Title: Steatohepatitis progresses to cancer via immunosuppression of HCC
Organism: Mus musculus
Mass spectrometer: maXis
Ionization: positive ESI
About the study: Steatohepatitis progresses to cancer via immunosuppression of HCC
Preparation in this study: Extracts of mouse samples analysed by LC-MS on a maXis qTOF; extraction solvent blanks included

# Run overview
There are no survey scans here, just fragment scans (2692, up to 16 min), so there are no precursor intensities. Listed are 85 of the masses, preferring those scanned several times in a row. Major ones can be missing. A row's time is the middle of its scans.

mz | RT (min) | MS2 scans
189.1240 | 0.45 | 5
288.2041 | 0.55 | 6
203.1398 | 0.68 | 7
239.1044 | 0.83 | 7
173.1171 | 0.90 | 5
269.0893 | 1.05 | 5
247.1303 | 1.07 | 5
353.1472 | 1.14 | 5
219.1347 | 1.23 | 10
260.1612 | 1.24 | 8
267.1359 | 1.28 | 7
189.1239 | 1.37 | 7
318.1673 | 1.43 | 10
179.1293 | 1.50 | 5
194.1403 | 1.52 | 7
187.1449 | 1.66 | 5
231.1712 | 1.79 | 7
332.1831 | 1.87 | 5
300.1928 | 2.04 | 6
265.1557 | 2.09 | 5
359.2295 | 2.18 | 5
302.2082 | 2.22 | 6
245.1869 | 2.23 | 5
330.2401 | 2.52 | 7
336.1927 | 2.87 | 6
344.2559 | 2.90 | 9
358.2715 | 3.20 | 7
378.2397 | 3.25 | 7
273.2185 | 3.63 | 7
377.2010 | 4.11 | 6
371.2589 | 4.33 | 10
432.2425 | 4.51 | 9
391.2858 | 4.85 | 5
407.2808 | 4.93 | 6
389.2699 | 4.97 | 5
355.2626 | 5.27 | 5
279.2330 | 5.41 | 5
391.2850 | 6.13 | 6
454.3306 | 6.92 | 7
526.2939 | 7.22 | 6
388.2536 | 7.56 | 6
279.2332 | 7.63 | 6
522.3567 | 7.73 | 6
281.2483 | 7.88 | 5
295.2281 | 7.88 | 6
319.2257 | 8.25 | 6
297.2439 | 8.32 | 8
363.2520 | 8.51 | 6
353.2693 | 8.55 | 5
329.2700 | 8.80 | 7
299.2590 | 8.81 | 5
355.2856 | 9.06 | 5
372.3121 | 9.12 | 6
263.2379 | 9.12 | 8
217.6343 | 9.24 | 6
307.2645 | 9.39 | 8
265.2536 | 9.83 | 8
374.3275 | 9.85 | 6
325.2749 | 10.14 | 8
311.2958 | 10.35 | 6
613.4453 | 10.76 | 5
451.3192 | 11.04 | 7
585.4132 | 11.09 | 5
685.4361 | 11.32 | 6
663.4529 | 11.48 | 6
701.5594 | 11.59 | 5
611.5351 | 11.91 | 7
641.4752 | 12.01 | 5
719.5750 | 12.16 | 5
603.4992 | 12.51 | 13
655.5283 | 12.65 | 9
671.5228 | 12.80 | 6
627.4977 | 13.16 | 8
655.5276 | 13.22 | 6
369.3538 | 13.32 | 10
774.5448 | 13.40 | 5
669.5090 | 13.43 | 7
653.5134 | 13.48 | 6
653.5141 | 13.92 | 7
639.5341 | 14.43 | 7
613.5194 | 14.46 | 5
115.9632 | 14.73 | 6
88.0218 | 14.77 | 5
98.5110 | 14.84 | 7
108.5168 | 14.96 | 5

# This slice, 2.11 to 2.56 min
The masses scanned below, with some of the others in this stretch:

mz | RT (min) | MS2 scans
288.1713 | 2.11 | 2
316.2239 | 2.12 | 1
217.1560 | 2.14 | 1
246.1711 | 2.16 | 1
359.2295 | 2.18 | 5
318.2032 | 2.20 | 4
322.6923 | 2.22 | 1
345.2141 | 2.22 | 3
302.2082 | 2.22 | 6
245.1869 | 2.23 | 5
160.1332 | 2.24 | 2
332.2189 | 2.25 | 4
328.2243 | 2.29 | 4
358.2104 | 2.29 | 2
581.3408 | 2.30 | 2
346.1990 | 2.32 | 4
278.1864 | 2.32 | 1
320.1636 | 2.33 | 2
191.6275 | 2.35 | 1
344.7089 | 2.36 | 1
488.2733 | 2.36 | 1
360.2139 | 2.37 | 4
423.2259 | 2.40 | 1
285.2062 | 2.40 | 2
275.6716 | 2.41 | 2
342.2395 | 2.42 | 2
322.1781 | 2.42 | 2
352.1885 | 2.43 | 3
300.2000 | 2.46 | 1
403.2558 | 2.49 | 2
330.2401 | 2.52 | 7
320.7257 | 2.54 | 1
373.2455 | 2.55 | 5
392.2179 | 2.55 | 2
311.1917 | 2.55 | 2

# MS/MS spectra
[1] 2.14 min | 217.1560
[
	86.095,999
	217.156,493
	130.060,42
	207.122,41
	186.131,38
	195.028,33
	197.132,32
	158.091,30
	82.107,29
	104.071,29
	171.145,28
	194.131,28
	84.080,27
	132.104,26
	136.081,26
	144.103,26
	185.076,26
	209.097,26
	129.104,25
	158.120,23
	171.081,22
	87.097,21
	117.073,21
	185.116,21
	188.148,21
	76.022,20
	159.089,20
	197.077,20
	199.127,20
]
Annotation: The ion is C10H21N2O3+. This scan alone may not settle the call. Much of the strong signal is not assigned to this ion.

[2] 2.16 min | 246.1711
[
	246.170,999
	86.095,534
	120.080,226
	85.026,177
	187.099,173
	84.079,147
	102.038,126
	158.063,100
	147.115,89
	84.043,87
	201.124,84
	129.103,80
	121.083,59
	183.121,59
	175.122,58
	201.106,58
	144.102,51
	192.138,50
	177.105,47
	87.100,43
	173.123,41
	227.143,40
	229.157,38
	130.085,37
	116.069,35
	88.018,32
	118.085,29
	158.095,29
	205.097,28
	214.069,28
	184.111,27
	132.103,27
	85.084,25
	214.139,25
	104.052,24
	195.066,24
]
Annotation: The ion is C12H24NO4+. This scan alone may not settle the call.

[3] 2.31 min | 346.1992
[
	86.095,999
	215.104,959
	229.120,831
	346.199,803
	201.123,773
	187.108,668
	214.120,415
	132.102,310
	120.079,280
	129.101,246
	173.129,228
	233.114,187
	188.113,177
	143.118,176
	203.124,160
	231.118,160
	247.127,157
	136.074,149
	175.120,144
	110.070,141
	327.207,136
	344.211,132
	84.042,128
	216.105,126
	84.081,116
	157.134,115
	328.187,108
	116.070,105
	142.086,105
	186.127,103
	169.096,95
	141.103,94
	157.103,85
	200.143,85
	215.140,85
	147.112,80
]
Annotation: C15H28N3O6+; most likely C15H27N3O6 as [M+H]+. No structure assigned. Estimated probability 0.97.
Peaks: 84.081 C5H10N+; 110.070 C5H8N3+; 116.070 C5H10NO2+; 132.102 C6H14NO2+; 141.103 C7H13N2O+; 142.086 C7H12NO2+; 143.118 C7H15N2O+; 147.112 C6H15N2O2+ (loss of C9H13NO4); 157.134 C8H17N2O+ (loss of C7H11NO5); 169.096 C8H13N2O2+ (loss of C7H15NO4); 173.129 C8H17N2O2+ (loss of C7H11NO4); 186.127 C13H16N+; 187.108 C8H15N2O3+ (loss of C7H13NO3); 200.143 C14H18N+; 201.123 C9H17N2O3+ (loss of C6H11NO3); 215.104 C9H15N2O4+ (loss of C6H13NO2); 215.140 C10H19N2O3+ (loss of C5H9NO3); 229.120 C13H15N3O+•; 233.114 C9H17N2O5+ (loss of C6H11NO); 247.127 C10H19N2O5+ (loss of C5H9NO); 328.187 C15H26N3O5+ (loss of H2O); 346.199 C15H28N3O6+ precursor

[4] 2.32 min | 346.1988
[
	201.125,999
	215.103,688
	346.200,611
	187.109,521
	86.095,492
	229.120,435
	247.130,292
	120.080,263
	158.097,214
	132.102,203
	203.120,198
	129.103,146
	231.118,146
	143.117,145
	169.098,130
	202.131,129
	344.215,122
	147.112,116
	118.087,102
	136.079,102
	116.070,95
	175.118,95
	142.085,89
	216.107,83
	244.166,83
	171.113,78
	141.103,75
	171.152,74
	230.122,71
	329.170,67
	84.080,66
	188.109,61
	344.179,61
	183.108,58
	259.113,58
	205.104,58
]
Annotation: Candidate ion formulas, none certain: C15H28N3O6+, score 0.24. Mass differences fit C8H13NO5 to 143.117. By mass alone: 147.112 C6H15N2O2+, 132.102 C6H14NO2+, 129.103 C6H13N2O+, 116.070 C5H10NO2+, 84.080 C5H10N+.

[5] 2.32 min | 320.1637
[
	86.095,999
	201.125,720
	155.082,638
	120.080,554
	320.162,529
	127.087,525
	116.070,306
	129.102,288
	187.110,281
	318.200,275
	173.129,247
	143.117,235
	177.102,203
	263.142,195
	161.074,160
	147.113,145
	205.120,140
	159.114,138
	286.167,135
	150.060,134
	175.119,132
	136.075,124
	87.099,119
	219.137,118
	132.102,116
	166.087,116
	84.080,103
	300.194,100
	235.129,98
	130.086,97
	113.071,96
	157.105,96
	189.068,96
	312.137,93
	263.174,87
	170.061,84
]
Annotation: Best ion formula, uncertain: C16H22N3O4+. This scan alone may not settle the call. Estimated probability 0.64.
Peaks: 84.080 C5H10N+; 113.071 C5H9N2O+; 116.070 C5H10NO2+; 120.080 C8H10N+; 127.087 C6H11N2O+ (loss of C10H11NO3); 129.102 C6H13N2O+ (loss of C10H9NO3); 130.086 C6H12NO2+ (loss of C10H10N2O2); 132.102 C6H14NO2+ (loss of C10H8N2O2); 136.075 C8H10NO+ (loss of C8H12N2O3); 143.117 C7H15N2O+ (loss of C9H7NO3); 147.113 C6H15N2O2+ (loss of C10H7NO2); 155.082 C7H11N2O2+ (loss of C9H11NO2); 159.114 C7H15N2O2+ (loss of C9H7NO2); 166.087 C9H12NO2+ (loss of C7H10N2O2); 170.061 C11H8NO+ (loss of C5H14N2O3); 173.129 C8H17N2O2+ (loss of C8H5NO2); 177.102 C10H13N2O+ (loss of C6H9NO3); 187.110 C11H13N3+•; 201.125 C12H15N3+•; 205.120 C11H15N3O+•; 219.137 C14H19O2+ (loss of C2H3N3O2); 320.162 C16H22N3O4+ precursor
Structure candidates for C16H21N3O4 [M+H]+, most likely first: Gly-Phe-Pro, NCC(=O)NC(Cc1ccccc1)C(=O)N1CCCC1C(=O)O 0.05; Gly-Pro-Phe, NCC(=O)N1CCCC1C(=O)NC(Cc1ccccc1)C(=O)O 0.05; none of these 0.90

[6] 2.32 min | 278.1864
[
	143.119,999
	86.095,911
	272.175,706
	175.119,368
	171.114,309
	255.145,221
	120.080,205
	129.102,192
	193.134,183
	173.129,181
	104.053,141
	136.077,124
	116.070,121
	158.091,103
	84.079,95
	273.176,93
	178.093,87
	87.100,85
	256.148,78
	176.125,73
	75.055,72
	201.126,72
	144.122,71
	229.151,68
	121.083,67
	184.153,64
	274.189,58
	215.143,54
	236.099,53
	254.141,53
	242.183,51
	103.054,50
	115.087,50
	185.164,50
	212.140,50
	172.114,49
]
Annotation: By mass alone: 143.119 C7H15N2O+, 120.080 C8H10N+, 116.070 C5H10NO2+, 115.087 C5H11N2O+, 103.054 C8H7+, 75.055 C2H7N2O+. Often a marker: 120.080 (phenylalanine immonium); isomers are possible.

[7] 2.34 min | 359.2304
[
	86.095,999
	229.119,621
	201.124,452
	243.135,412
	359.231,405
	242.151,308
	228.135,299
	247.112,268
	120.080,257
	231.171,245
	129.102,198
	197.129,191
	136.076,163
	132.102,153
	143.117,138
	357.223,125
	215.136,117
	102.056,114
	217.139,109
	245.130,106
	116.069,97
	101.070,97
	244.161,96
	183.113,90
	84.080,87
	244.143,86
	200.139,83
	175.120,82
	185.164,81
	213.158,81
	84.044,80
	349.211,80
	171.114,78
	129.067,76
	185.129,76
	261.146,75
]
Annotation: C16H31N4O5+; most likely C16H30N4O5 as [M+H]+. No structure assigned. Estimated probability 0.78.
Peaks: 84.044 C4H6NO+; 84.080 C5H10N+; 101.070 C4H9N2O+; 120.080 C8H10N+; 129.102 C6H13N2O+; 132.102 C6H14NO2+; 136.076 C8H10NO+; 143.117 C7H15N2O+; 183.113 C9H15N2O2+ (loss of C7H16N2O3); 185.129 C9H17N2O2+ (loss of C7H14N2O3); 185.164 C10H21N2O+ (loss of C6H10N2O4); 197.129 C10H17N2O2+ (loss of C6H14N2O3); 200.139 C9H18N3O2+ (loss of C7H13NO3); 201.124 C9H17N2O3+ (loss of C7H14N2O2); 213.158 C11H21N2O2+ (loss of C5H10N2O3); 229.119 C10H17N2O4+ (loss of C6H14N2O); 231.171 C11H23N2O3+ (loss of C5H8N2O2); 243.135 C11H19N2O4+ (loss of C5H12N2O); 244.143 C14H18N3O+; 261.146 C11H21N2O5+ (loss of C5H10N2); 359.231 C16H31N4O5+ precursor

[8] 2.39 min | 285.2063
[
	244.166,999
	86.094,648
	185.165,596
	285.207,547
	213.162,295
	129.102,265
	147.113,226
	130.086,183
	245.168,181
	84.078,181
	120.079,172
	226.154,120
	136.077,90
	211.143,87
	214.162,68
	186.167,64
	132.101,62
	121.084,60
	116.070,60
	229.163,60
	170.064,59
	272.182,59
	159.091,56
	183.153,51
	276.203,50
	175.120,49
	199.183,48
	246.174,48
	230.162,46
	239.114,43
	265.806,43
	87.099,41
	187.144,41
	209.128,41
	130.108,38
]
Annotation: By mass alone: 159.091 C10H11N2+.

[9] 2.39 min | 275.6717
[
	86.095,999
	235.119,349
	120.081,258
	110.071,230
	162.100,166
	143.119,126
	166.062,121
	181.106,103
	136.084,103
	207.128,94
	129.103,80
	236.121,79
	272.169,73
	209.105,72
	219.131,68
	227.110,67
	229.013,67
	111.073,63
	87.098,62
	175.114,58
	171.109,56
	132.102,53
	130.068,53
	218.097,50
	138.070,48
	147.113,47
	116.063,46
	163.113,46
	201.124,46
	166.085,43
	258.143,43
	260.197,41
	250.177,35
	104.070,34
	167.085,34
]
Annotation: Not annotated.

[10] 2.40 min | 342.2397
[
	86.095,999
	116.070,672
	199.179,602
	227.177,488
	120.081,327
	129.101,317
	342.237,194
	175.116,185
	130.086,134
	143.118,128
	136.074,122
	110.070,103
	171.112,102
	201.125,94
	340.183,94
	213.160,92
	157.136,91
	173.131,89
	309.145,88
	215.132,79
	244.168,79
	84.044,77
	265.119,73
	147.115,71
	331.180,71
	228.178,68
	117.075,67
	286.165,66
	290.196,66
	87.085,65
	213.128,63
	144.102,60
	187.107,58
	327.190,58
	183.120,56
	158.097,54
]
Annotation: C17H32N3O4+; most likely C17H31N3O4 as [M+H]+. No structure assigned. Estimated probability 0.80.
Peaks: 84.044 C4H6NO+; 110.070 C5H8N3+; 116.070 C5H10NO2+; 120.081 C8H10N+; 129.101 C6H13N2O+; 130.086 C6H12NO2+; 143.118 C7H15N2O+ (loss of C10H17NO3); 144.102 C7H14NO2+ (loss of C10H18N2O2); 158.097 C11H12N+; 171.112 C8H15N2O2+ (loss of C9H17NO2); 187.107 C8H15N2O3+ (loss of C9H17NO); 199.179 C11H23N2O+ (loss of C6H9NO3); 213.128 C15H17O+; 213.160 C11H21N2O2+ (loss of C6H11NO2); 244.168 C16H22NO+; 342.237 C17H32N3O4+ precursor
Structure candidates for C17H31N3O4 [M+H]+, most likely first: Ile-Leu-Pro, CCC(C)C(N)C(=O)NC(CC(C)C)C(=O)N1CCCC1C(=O)O 0.20; Leu-Leu-Pro, CC(C)CC(N)C(=O)NC(CC(C)C)C(=O)N1CCCC1C(=O)O 0.15; Ile-Ile-Pro, CCC(C)C(N)C(=O)NC(C(=O)N1CCCC1C(=O)O)C(C)CC 0.15; Leu-Ile-Pro, CCC(C)C(NC(=O)C(N)CC(C)C)C(=O)N1CCCC1C(=O)O 0.15; none of these 0.35

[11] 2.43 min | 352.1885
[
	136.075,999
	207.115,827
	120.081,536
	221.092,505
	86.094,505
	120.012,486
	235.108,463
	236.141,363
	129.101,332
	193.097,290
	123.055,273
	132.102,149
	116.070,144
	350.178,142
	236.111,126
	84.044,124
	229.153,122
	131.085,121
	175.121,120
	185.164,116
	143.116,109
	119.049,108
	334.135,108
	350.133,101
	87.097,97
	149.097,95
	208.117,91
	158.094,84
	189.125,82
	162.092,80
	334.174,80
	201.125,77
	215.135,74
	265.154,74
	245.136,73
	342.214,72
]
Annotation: By mass alone: 120.081 C8H10N+, 116.070 C5H10NO2+, 84.044 C4H6NO+. Often a marker: 120.081 (phenylalanine immonium); isomers are possible.

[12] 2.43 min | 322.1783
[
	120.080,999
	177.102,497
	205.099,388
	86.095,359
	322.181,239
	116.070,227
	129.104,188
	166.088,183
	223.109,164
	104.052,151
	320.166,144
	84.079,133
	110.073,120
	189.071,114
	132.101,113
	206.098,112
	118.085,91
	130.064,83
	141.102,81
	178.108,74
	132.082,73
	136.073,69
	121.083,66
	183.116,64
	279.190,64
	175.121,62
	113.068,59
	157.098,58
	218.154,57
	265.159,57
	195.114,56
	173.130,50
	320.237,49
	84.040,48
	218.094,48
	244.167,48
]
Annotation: [M+H]+ of C16H23N3O4; a weak lead is Gly-Phe-Val, CC(C)C(NC(=O)C(Cc1ccccc1)NC(=O)CN)C(=O)O or something close to it. Estimated probability 0.52.
Peaks: 116.070 C5H10NO2+; 118.085 C5H12NO2+; 120.080 C8H10N+; 130.064 C9H8N+ (loss of C7H16N2O4); 132.082 C9H10N+ (loss of C7H14N2O4); 132.101 C6H14NO2+ (loss of C10H10N2O2); 141.102 C7H13N2O+ (loss of C9H11NO3); 157.098 C7H13N2O2+ (loss of C9H11NO2); 175.121 C11H15N2+ (loss of C5H9NO4); 177.102 C10H13N2O+ (loss of C6H11NO3); 183.116 C14H15+ (loss of C2H9N3O4); 189.071 C15H9+; 218.154 C14H20NO+ (loss of C2H4N2O3); 223.109 C14H13N3+•

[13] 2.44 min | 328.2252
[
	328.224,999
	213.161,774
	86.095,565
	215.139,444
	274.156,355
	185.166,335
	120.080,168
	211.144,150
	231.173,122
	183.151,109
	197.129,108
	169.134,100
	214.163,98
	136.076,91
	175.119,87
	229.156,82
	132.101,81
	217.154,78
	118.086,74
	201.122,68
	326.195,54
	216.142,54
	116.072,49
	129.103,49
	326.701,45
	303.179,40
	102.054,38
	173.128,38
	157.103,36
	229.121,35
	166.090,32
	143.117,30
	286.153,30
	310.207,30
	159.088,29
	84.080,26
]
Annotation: The ion is C16H30N3O4+. Estimated probability 1.00.
Peaks: 86.095 C5H12N+; 102.054 C4H8NO2+; 118.086 C5H12NO2+; 120.080 C8H10N+; 129.103 C6H13N2O+ (loss of C10H17NO3); 132.101 C6H14NO2+ (loss of C10H16N2O2); 136.076 C8H10NO+ (loss of C8H20N2O3); 173.128 C8H17N2O2+ (loss of C8H13NO2); 185.166 C10H21N2O+ (loss of C6H9NO3); 197.129 C10H17N2O2+ (loss of C6H13NO2); 201.122 C9H17N2O3+ (loss of C7H13NO); 211.144 C11H19N2O2+ (loss of C5H11NO2); 215.139 C10H19N2O3+ (loss of C6H11NO); 217.154 C10H21N2O3+ (loss of C6H9NO); 229.156 C11H21N2O3+ (loss of C5H9NO); 231.173 C14H21N3+•; 328.224 C16H30N3O4+ precursor

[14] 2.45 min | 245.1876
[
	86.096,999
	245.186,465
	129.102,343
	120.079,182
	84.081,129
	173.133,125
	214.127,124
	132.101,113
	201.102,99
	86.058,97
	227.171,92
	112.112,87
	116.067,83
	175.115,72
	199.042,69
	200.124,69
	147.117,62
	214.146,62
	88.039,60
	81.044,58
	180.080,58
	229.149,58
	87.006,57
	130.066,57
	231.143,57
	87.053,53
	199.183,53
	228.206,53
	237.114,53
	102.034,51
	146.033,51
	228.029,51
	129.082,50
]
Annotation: C12H25N2O3+; most likely C12H24N2O3 as [M+H]+. No structure assigned. Estimated probability 0.90. Likely class: Carboxylic acids and derivatives.
Peaks: 81.044 C4H5N2+; 84.081 C5H10N+ (loss of C7H15NO3); 86.096 C5H12N+ (loss of C7H13NO3); 88.039 C3H6NO2+ (loss of C9H19NO); 102.034 C7H4N+; 112.112 C7H14N+ (loss of C5H11NO3); 129.102 C6H13N2O+ (loss of C6H12O2); 130.066 C9H8N+; 132.101 C6H14NO2+ (loss of C6H11NO); 147.117 C11H15+; 245.186 C12H25N2O3+ precursor
Structure candidates for C12H24N2O3 [M+H]+, most likely first: Leucylleucine, CC(C)CC(N)C(=O)NC(CC(C)C)C(=O)O 0.07; H-Leu-Ile-OH, CCC(C)C(NC(=O)C(N)CC(C)C)C(=O)O 0.05; none of these 0.88

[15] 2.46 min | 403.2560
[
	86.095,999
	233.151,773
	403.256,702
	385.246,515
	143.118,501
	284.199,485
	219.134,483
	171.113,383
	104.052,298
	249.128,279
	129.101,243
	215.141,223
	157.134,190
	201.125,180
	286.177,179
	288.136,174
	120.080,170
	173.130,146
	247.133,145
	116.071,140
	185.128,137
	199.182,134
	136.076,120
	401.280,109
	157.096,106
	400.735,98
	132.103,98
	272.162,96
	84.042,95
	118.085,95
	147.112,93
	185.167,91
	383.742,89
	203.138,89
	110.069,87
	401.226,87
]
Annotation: C18H35N4O6+; most likely C18H34N4O6 as [M+H]+. No structure assigned. Estimated probability 0.95.
Peaks: 116.071 C5H10NO2+; 118.085 C5H12NO2+; 120.080 C8H10N+; 129.101 C6H13N2O+; 132.103 C6H14NO2+; 136.076 C8H10NO+; 143.118 C7H15N2O+; 147.112 C6H15N2O2+; 157.096 C7H13N2O2+; 157.134 C8H17N2O+; 171.113 C8H15N2O2+; 185.128 C9H17N2O2+; 201.125 C12H15N3+•; 203.138 C9H19N2O3+; 219.134 C9H19N2O4+ (loss of C9H16N2O2); 247.133 C15H19O3+; 385.246 C18H33N4O5+ (loss of H2O); 403.256 C18H35N4O6+ precursor

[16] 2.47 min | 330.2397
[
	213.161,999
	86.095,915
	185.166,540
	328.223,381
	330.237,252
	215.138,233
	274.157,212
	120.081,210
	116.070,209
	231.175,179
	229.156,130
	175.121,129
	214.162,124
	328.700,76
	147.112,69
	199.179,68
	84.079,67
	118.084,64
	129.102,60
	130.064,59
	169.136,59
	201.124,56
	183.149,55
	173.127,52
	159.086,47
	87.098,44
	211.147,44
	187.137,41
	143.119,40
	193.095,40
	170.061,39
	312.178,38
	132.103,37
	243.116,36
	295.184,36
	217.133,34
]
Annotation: [M+H]+ of C16H31N3O4; a weak lead is Ile-Val-Val, CCC(C)C(N)C(=O)NC(C(=O)NC(C(=O)O)C(C)C)C(C)C or something close to it. Estimated probability 0.50.
Peaks: 86.095 C5H12N+; 116.070 C5H10NO2+; 120.081 C8H10N+; 129.102 C6H13N2O+; 147.112 C6H15N2O2+ (loss of C10H17NO2); 173.127 C8H17N2O2+ (loss of C8H15NO2); 183.149 C10H19N2O+ (loss of C6H13NO3); 199.179 C11H23N2O+ (loss of C5H9NO3); 201.124 C9H17N2O3+ (loss of C7H15NO); 213.161 C11H21N2O2+ (loss of C5H11NO2); 215.138 C10H19N2O3+ (loss of C6H13NO); 229.156 C14H19N3+•; 330.237 C16H32N3O4+ precursor
Structure candidates for C16H31N3O4 [M+H]+, most likely first: Ile-Val-Val, CCC(C)C(N)C(=O)NC(C(=O)NC(C(=O)O)C(C)C)C(C)C 0.08; Leu-Val-Val, CC(C)CC(N)C(=O)NC(C(=O)NC(C(=O)O)C(C)C)C(C)C 0.06; none of these 0.86

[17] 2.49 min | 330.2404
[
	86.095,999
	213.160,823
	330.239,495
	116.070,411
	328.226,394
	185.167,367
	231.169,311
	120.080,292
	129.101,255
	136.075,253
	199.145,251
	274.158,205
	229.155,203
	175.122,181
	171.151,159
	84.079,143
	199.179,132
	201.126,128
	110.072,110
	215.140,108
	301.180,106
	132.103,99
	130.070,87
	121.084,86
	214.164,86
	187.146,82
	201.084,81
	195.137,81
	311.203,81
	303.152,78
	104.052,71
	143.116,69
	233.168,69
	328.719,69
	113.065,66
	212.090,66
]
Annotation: Best ion formula, uncertain: C16H32N3O4+. Estimated probability 0.57.
Peaks: 86.095 C5H12N+; 110.072 C5H8N3+; 116.070 C5H10NO2+; 120.080 C8H10N+; 129.101 C6H13N2O+; 136.075 C8H10NO+; 175.122 C11H15N2+; 195.137 C12H19O2+ (loss of C4H13N3O2); 199.145 C10H19N2O2+ (loss of C6H13NO2); 199.179 C11H23N2O+ (loss of C5H9NO3); 201.126 C14H17O+; 213.160 C11H21N2O2+ (loss of C5H11NO2); 215.140 C10H19N2O3+ (loss of C6H13NO); 229.155 C11H21N2O3+ (loss of C5H11NO); 231.169 C11H23N2O3+ (loss of C5H9NO); 330.239 C16H32N3O4+ precursor
Structure candidates for C16H31N3O4 [M+H]+, most likely first: Leu-Val-Val, CC(C)CC(N)C(=O)NC(C(=O)NC(C(=O)O)C(C)C)C(C)C 0.20; Ile-Val-Val, CCC(C)C(N)C(=O)NC(C(=O)NC(C(=O)O)C(C)C)C(C)C 0.10; Val-Ile-Val, CCC(C)C(NC(=O)C(N)C(C)C)C(=O)NC(C(=O)O)C(C)C 0.04; none of these 0.66

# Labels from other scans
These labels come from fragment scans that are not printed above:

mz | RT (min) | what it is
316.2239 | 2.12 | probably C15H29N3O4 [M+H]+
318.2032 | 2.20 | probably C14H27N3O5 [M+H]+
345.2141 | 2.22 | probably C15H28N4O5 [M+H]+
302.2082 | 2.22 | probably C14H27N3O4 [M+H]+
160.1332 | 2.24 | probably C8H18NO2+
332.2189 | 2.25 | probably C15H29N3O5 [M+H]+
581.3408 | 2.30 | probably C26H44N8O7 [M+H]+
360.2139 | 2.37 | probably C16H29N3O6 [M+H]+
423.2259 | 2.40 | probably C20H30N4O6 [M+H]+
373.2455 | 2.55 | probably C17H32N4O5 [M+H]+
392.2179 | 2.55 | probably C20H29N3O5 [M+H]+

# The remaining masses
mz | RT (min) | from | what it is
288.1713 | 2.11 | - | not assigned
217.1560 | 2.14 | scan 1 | probably C10H21N2O3+ (the spectrum may be mixed)
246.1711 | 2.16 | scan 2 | probably C12H24NO4+
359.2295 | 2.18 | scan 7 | probably C16H30N4O5 [M+H]+
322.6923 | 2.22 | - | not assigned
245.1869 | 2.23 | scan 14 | probably C12H24N2O3 [M+H]+
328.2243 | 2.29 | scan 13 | C16H30N3O4+
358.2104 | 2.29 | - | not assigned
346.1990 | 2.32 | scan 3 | probably C15H27N3O6 [M+H]+
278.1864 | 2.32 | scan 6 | not assigned
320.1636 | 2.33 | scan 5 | tentatively C16H22N3O4+
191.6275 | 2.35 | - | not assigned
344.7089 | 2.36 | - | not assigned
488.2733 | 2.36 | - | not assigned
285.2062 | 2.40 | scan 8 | not assigned
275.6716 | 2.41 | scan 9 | not assigned
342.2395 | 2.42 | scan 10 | probably C17H31N3O4 [M+H]+
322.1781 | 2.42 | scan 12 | tentatively Gly-Phe-Val or an isomer, C16H23N3O4 [M+H]+
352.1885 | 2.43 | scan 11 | not assigned
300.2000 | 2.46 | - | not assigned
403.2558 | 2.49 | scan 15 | probably C18H34N4O6 [M+H]+
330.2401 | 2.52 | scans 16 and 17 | tentatively Ile-Val-Val or an isomer, C16H31N3O4 [M+H]+
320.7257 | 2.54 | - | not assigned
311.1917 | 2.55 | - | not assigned